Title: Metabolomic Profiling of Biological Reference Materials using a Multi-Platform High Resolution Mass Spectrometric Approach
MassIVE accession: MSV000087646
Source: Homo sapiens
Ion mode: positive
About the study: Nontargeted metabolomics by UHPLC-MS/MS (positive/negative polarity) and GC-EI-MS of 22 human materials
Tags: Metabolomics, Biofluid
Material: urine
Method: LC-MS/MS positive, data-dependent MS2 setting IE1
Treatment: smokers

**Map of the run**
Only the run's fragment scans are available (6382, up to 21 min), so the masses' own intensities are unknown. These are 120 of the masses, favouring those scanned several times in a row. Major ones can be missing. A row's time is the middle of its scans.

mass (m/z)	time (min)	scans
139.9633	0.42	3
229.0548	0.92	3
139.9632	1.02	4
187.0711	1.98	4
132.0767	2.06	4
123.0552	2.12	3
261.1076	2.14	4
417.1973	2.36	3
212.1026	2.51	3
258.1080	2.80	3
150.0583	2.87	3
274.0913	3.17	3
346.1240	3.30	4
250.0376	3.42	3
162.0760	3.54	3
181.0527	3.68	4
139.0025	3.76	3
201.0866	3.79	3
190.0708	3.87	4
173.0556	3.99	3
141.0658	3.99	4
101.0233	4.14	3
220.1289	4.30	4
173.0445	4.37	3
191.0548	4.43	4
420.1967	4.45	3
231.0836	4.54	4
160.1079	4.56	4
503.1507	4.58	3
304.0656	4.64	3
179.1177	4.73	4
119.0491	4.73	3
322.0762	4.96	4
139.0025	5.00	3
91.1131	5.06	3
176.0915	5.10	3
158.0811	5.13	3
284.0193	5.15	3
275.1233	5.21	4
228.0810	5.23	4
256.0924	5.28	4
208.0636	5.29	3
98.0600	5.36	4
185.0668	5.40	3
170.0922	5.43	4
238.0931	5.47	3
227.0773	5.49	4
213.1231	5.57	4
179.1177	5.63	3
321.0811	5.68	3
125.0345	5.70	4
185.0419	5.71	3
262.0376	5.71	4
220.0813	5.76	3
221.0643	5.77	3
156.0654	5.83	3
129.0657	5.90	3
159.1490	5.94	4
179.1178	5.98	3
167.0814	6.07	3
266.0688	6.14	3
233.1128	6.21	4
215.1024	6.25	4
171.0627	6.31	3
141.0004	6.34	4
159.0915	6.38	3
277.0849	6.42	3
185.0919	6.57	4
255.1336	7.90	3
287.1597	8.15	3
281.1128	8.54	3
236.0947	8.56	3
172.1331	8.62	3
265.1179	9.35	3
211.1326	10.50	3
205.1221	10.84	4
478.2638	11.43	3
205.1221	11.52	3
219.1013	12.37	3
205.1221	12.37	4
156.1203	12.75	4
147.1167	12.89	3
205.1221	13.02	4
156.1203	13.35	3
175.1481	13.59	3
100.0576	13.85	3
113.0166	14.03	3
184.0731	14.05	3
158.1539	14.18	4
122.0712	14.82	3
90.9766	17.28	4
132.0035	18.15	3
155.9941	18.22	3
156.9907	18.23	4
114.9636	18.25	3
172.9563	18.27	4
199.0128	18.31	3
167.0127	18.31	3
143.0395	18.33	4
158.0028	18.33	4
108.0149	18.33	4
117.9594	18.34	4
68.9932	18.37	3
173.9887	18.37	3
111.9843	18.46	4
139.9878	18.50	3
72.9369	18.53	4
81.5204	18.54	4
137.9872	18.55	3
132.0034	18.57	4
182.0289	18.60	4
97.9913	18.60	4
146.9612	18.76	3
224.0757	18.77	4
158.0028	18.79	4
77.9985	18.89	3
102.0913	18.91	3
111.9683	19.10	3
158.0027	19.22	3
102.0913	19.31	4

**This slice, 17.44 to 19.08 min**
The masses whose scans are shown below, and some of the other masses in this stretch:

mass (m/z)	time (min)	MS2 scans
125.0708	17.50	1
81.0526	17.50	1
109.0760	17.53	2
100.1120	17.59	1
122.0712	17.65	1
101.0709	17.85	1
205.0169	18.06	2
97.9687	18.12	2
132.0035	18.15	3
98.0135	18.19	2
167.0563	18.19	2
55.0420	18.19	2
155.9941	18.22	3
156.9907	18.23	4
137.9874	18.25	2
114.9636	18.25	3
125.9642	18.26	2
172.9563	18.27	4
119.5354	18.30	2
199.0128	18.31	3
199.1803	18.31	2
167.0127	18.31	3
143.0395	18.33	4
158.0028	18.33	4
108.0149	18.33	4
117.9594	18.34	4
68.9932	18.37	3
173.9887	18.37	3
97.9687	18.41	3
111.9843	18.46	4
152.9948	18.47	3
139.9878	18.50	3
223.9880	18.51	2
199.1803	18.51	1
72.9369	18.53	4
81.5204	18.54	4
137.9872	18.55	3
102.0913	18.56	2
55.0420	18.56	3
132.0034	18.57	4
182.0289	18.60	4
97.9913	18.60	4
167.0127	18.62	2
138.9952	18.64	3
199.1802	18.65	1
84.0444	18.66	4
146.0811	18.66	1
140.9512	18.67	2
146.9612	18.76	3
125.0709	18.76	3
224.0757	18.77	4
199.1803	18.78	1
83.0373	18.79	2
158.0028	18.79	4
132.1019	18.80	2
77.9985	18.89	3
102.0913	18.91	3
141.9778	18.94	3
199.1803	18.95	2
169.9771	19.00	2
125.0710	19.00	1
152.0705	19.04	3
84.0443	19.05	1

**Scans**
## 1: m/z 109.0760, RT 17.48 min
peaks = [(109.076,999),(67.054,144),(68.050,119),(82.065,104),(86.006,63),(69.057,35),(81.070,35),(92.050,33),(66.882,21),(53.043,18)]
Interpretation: Ion formula C6H9N2+; adduct and structure open. Likely class: Diazines.
Peak formulas, by exact mass: m/z 109.076 C6H9N2+ precursor; m/z 92.050 C6H6N+ loss of NH3; m/z 82.065 C5H8N+ loss of HCN; m/z 68.050 C4H6N+ loss of C2H3N; m/z 67.054 C5H7+ loss of CH2N2

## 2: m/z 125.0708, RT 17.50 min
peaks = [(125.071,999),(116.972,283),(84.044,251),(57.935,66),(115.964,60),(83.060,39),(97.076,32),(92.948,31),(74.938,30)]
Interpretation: Ion formula probably C6H9N2O+.

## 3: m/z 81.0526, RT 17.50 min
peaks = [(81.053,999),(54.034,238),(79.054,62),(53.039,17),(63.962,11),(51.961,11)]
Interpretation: No formula scored well. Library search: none.

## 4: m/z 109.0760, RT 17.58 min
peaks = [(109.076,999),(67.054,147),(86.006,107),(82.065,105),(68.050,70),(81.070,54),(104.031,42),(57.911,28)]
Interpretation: Ion formula C6H9N2+; adduct and structure open. Likely class: Diazines.
Peak formulas, by exact mass: m/z 109.076 C6H9N2+ precursor; m/z 82.065 C5H8N+ loss of HCN; m/z 68.050 C4H6N+ loss of C2H3N; m/z 67.054 C5H7+ loss of CH2N2

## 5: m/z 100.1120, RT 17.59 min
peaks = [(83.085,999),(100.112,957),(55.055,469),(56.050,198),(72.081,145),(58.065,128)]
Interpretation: Ion C6H14N+, likely [M+H]+ of C6H13N; structure open. Likely class: Organonitrogen compounds.
Peak formulas, by exact mass: m/z 100.112 C6H14N+ precursor; m/z 83.085 C6H11+ loss of NH3; m/z 72.081 C4H10N+ loss of C2H4; m/z 58.065 C3H8N+ loss of C3H6; m/z 56.050 C3H6N+ loss of C3H8; m/z 55.055 C4H7+ loss of C2H7N
Chance of each structure for C6H13N [M+H]+: Cyclohexylamine, NC1CCCCC1 (0.12); 2,2,3,3-tetramethylaziridine, CC1(C)NC1(C)C (0.04); none of these (0.84)

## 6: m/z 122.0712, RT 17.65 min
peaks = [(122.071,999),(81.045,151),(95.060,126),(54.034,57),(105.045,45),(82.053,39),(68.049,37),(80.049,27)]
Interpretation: Ion formula C6H8N3+; adduct and structure open.
Peak formulas, by exact mass: m/z 122.071 C6H8N3+ precursor; m/z 105.045 C6H5N2+ loss of NH3; m/z 95.060 C5H7N2+ loss of HCN; m/z 81.045 C4H5N2+ loss of C2H3N; m/z 80.049 C5H6N+ loss of CH2N2; m/z 68.049 C4H6N+ loss of C2H2N2; m/z 54.034 C3H4N+ loss of C3H4N2

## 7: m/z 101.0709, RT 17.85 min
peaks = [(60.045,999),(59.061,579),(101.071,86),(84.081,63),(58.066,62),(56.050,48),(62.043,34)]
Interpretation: Ion formula probably C4H9N2O+.
Peak formulas, by exact mass: m/z 101.071 C4H9N2O+ precursor; m/z 60.045 C2H6NO+ loss of C2H3N; m/z 59.061 C2H7N2+ loss of C2H2O; m/z 58.066 C3H8N+ loss of HNCO; m/z 56.050 C3H6N+ loss of CH3NO

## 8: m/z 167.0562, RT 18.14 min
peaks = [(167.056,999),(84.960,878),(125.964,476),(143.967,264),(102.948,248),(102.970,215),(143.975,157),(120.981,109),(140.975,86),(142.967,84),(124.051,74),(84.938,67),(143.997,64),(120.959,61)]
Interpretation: Ion C6H7N4O2+, likely [M+H]+ of C6H6N4O2; structure open. Some main peaks are unassigned, so the spectrum may be mixed.

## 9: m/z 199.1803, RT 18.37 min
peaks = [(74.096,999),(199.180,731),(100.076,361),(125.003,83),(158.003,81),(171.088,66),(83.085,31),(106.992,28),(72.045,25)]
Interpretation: Ion C11H23N2O+, likely [M+H]+ of C11H22N2O; structure open. Likely class: Organic carbonic acids and derivatives.
Peak formulas, by exact mass: m/z 199.180 C11H23N2O+ precursor; m/z 100.076 C5H10NO+ loss of C6H13N; m/z 74.096 C4H12N+
Chance of each structure for C11H22N2O [M+H]+: 3-cyclohexyl-1,1-diethylurea, CCN(CC)C(=O)NC1CCCCC1 (0.18); 3-(cyclopentylmethyl)-1,1-diethylurea, CCN(CC)C(=O)NCC1CCCC1 (0.04); none of these (0.78)

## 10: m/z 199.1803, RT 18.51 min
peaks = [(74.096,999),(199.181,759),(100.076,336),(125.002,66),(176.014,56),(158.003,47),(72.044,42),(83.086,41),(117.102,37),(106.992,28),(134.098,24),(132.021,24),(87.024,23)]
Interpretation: Ion C11H23N2O+, likely [M+H]+ of C11H22N2O; structure open. Likely class: Organic carbonic acids and derivatives.
Peak formulas, by exact mass: m/z 199.181 C11H23N2O+ precursor; m/z 100.076 C5H10NO+ loss of C6H13N; m/z 83.086 C6H11+; m/z 74.096 C4H12N+; m/z 72.044 C3H6NO+
Chance of each structure for C11H22N2O [M+H]+: 3-cyclohexyl-1,1-diethylurea, CCN(CC)C(=O)NC1CCCCC1 (0.45); none of these (0.55)

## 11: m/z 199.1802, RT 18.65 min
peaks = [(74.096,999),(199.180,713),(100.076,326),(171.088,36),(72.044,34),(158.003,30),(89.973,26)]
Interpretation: Ion C11H23N2O+, likely [M+H]+ of C11H22N2O; structure open. Likely class: Organic carbonic acids and derivatives.
Peak formulas, by exact mass: m/z 199.180 C11H23N2O+ precursor; m/z 100.076 C5H10NO+ loss of C6H13N; m/z 74.096 C4H12N+
Chance of each structure for C11H22N2O [M+H]+: 3-cyclohexyl-1,1-diethylurea, CCN(CC)C(=O)NC1CCCCC1 (0.18); 3-(cyclopentylmethyl)-1,1-diethylurea, CCN(CC)C(=O)NCC1CCCC1 (0.04); none of these (0.78)

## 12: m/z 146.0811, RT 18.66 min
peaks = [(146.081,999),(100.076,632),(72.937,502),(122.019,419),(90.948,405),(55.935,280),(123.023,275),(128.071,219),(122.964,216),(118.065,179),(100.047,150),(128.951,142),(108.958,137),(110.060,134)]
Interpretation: Ion C6H12NO3+, likely [M+H]+ of C6H11NO3; structure open.

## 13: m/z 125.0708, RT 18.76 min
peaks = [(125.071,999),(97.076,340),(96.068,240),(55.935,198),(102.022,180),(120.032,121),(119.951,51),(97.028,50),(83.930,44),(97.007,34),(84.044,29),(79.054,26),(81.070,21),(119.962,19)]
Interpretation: Ion C6H9N2O+, likely [M+H]+ of C6H8N2O; structure open.

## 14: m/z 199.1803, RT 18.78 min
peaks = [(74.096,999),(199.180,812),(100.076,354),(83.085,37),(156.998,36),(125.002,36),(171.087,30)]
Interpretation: Ion C11H23N2O+, likely [M+H]+ of C11H22N2O; structure open. Likely class: Organic carbonic acids and derivatives.
Peak formulas, by exact mass: m/z 199.180 C11H23N2O+ precursor; m/z 100.076 C5H10NO+ loss of C6H13N; m/z 74.096 C4H12N+
Chance of each structure for C11H22N2O [M+H]+: 3-cyclohexyl-1,1-diethylurea, CCN(CC)C(=O)NC1CCCCC1 (0.18); 3-(cyclopentylmethyl)-1,1-diethylurea, CCN(CC)C(=O)NCC1CCCC1 (0.04); none of these (0.78)

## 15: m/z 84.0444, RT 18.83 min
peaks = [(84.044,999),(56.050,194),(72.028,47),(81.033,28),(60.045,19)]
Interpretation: Ion C4H6NO+, likely [M+H]+ of C4H5NO; structure open.
Peak formulas, by exact mass: m/z 84.044 C4H6NO+ precursor; m/z 56.050 C3H6N+ loss of CO
Chance of each structure for C4H5NO [M+H]+: 3-methyl-1,2-oxazole, Cc1ccon1 (0.07); allyl isocyanate, C=CCN=C=O (0.04); none of these (0.89)

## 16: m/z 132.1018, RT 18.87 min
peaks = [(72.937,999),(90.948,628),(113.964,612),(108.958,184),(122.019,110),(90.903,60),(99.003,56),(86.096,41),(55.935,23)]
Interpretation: Ion formula C6H14NO2+; adduct and structure open. A better scan would help confirm this. Some main peaks are unassigned, so the spectrum may be mixed.

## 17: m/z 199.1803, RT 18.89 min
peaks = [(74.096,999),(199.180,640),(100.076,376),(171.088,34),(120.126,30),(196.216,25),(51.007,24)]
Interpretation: Ion C11H23N2O+, likely [M+H]+ of C11H22N2O; structure open. Likely class: Organic carbonic acids and derivatives.
Peak formulas, by exact mass: m/z 199.180 C11H23N2O+ precursor; m/z 100.076 C5H10NO+ loss of C6H13N; m/z 74.096 C4H12N+
Chance of each structure for C11H22N2O [M+H]+: 3-cyclohexyl-1,1-diethylurea, CCN(CC)C(=O)NC1CCCCC1 (0.18); 3-(cyclopentylmethyl)-1,1-diethylurea, CCN(CC)C(=O)NCC1CCCC1 (0.04); none of these (0.78)

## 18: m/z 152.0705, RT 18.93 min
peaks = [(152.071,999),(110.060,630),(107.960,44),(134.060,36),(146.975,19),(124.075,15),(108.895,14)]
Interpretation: Ion formula C8H10NO2+; adduct and structure open.
Peak formulas, by exact mass: m/z 152.071 C8H10NO2+ precursor; m/z 134.060 C8H8NO+ loss of H2O; m/z 110.060 C6H8NO+ loss of C2H2O

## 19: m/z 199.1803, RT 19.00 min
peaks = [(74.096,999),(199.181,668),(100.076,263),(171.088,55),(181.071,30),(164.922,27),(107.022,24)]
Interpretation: Ion C11H23N2O+, likely [M+H]+ of C11H22N2O; structure open. Likely class: Organic carbonic acids and derivatives.
Peak formulas, by exact mass: m/z 199.181 C11H23N2O+ precursor; m/z 100.076 C5H10NO+ loss of C6H13N; m/z 74.096 C4H12N+
Chance of each structure for C11H22N2O [M+H]+: 3-cyclohexyl-1,1-diethylurea, CCN(CC)C(=O)NC1CCCCC1 (0.18); 3-(cyclopentylmethyl)-1,1-diethylurea, CCN(CC)C(=O)NCC1CCCC1 (0.04); none of these (0.78)

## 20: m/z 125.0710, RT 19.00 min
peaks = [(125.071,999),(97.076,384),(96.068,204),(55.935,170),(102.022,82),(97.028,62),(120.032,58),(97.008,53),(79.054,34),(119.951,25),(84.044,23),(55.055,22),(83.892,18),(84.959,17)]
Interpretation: Ion formula C6H9N2O+; adduct and structure open.
Peak formulas, by exact mass: m/z 125.071 C6H9N2O+ precursor; m/z 97.076 C5H9N2+ loss of CO; m/z 84.044 C4H6NO+ loss of C2H3N; m/z 55.055 C4H7+ loss of C2H2N2O
Chance of each structure for C6H8N2O [M+H]+: 2-(3-methylimidazol-4-yl)acetaldehyde, Cn1cncc1CC=O (0.06); Cn1cnc(CC=O)c1 (0.05); none of these (0.89)

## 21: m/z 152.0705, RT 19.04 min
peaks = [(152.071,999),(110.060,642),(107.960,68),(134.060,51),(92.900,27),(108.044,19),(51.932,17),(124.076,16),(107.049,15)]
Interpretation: Ion formula C8H10NO2+; adduct and structure open.
Peak formulas, by exact mass: m/z 152.071 C8H10NO2+ precursor; m/z 134.060 C8H8NO+ loss of H2O; m/z 110.060 C6H8NO+ loss of C2H2O

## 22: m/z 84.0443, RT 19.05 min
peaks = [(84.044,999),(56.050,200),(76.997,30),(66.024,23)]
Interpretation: Ion C4H6NO+, likely [M+H]+ of C4H5NO; structure open.
Peak formulas, by exact mass: m/z 84.044 C4H6NO+ precursor; m/z 56.050 C3H6N+ loss of CO
Chance of each structure for C4H5NO [M+H]+: 3-methylideneazetidin-2-one, C=C1CNC1=O (0.08); allyl isocyanate, C=CCN=C=O (0.04); 3-ethenylaziridin-2-one, C=CC1NC1=O (0.03); none of these (0.85)

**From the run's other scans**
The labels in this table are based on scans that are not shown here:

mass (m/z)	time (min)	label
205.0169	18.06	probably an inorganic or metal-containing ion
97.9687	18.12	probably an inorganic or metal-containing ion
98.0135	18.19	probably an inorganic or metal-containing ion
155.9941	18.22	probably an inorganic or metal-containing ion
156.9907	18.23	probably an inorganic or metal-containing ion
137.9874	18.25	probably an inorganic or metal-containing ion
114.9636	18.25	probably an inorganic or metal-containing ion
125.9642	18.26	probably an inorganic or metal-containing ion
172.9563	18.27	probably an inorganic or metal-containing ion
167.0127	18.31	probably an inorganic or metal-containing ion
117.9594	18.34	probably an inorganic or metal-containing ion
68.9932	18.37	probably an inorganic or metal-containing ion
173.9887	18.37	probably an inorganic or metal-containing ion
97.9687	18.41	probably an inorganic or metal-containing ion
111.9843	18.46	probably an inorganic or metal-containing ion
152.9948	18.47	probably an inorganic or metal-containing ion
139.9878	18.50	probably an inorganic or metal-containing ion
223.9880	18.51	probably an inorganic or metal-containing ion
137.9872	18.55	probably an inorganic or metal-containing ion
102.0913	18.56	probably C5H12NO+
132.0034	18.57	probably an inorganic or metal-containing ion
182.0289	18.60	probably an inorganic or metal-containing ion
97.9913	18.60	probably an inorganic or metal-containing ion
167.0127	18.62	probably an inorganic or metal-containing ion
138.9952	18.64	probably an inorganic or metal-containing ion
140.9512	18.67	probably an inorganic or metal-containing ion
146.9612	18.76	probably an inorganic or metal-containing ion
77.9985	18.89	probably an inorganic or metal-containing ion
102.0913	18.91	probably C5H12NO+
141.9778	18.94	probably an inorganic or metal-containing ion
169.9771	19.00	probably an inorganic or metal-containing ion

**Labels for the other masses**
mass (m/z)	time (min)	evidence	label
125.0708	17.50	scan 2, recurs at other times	tentatively C6H9N2O+ (perhaps background, or a peak's tail)
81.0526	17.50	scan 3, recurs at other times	not assigned (perhaps background, or a peak's tail)
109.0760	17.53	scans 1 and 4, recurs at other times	C6H9N2+ (perhaps background, or a peak's tail)
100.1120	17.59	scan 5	probably C6H13N [M+H]+
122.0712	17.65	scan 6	C6H8N3+
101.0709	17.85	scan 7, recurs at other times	tentatively C4H9N2O+ (perhaps background, or a peak's tail)
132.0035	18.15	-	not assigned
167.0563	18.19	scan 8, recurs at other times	probably C6H6N4O2 [M+H]+ (the spectrum may be mixed) (perhaps background, or a peak's tail)
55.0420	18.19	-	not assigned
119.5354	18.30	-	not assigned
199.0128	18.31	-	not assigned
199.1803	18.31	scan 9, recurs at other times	probably C11H22N2O [M+H]+ (perhaps background, or a peak's tail)
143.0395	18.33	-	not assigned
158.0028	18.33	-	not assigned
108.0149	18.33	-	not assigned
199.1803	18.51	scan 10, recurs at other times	probably C11H22N2O [M+H]+ (perhaps background, or a peak's tail)
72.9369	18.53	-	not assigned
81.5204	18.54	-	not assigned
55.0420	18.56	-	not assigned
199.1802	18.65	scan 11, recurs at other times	probably C11H22N2O [M+H]+ (perhaps background, or a peak's tail)
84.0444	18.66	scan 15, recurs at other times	probably C4H5NO [M+H]+ (perhaps background, or a peak's tail)
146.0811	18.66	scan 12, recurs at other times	probably C6H11NO3 [M+H]+ (perhaps background, or a peak's tail)
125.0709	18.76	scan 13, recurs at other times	probably C6H8N2O [M+H]+ (perhaps background, or a peak's tail)
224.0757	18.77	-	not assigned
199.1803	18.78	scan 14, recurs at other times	probably C11H22N2O [M+H]+ (perhaps background, or a peak's tail)
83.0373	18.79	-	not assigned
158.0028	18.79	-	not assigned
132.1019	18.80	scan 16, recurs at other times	probably C6H14NO2+ (the spectrum may be mixed) (perhaps background, or a peak's tail)
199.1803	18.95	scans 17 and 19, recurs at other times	probably C11H22N2O [M+H]+ (perhaps background, or a peak's tail)
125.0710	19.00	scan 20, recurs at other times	C6H9N2O+ (perhaps background, or a peak's tail)
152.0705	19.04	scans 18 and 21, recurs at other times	C8H10NO2+ (perhaps background, or a peak's tail)
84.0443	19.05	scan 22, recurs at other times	probably C4H5NO [M+H]+ (perhaps background, or a peak's tail)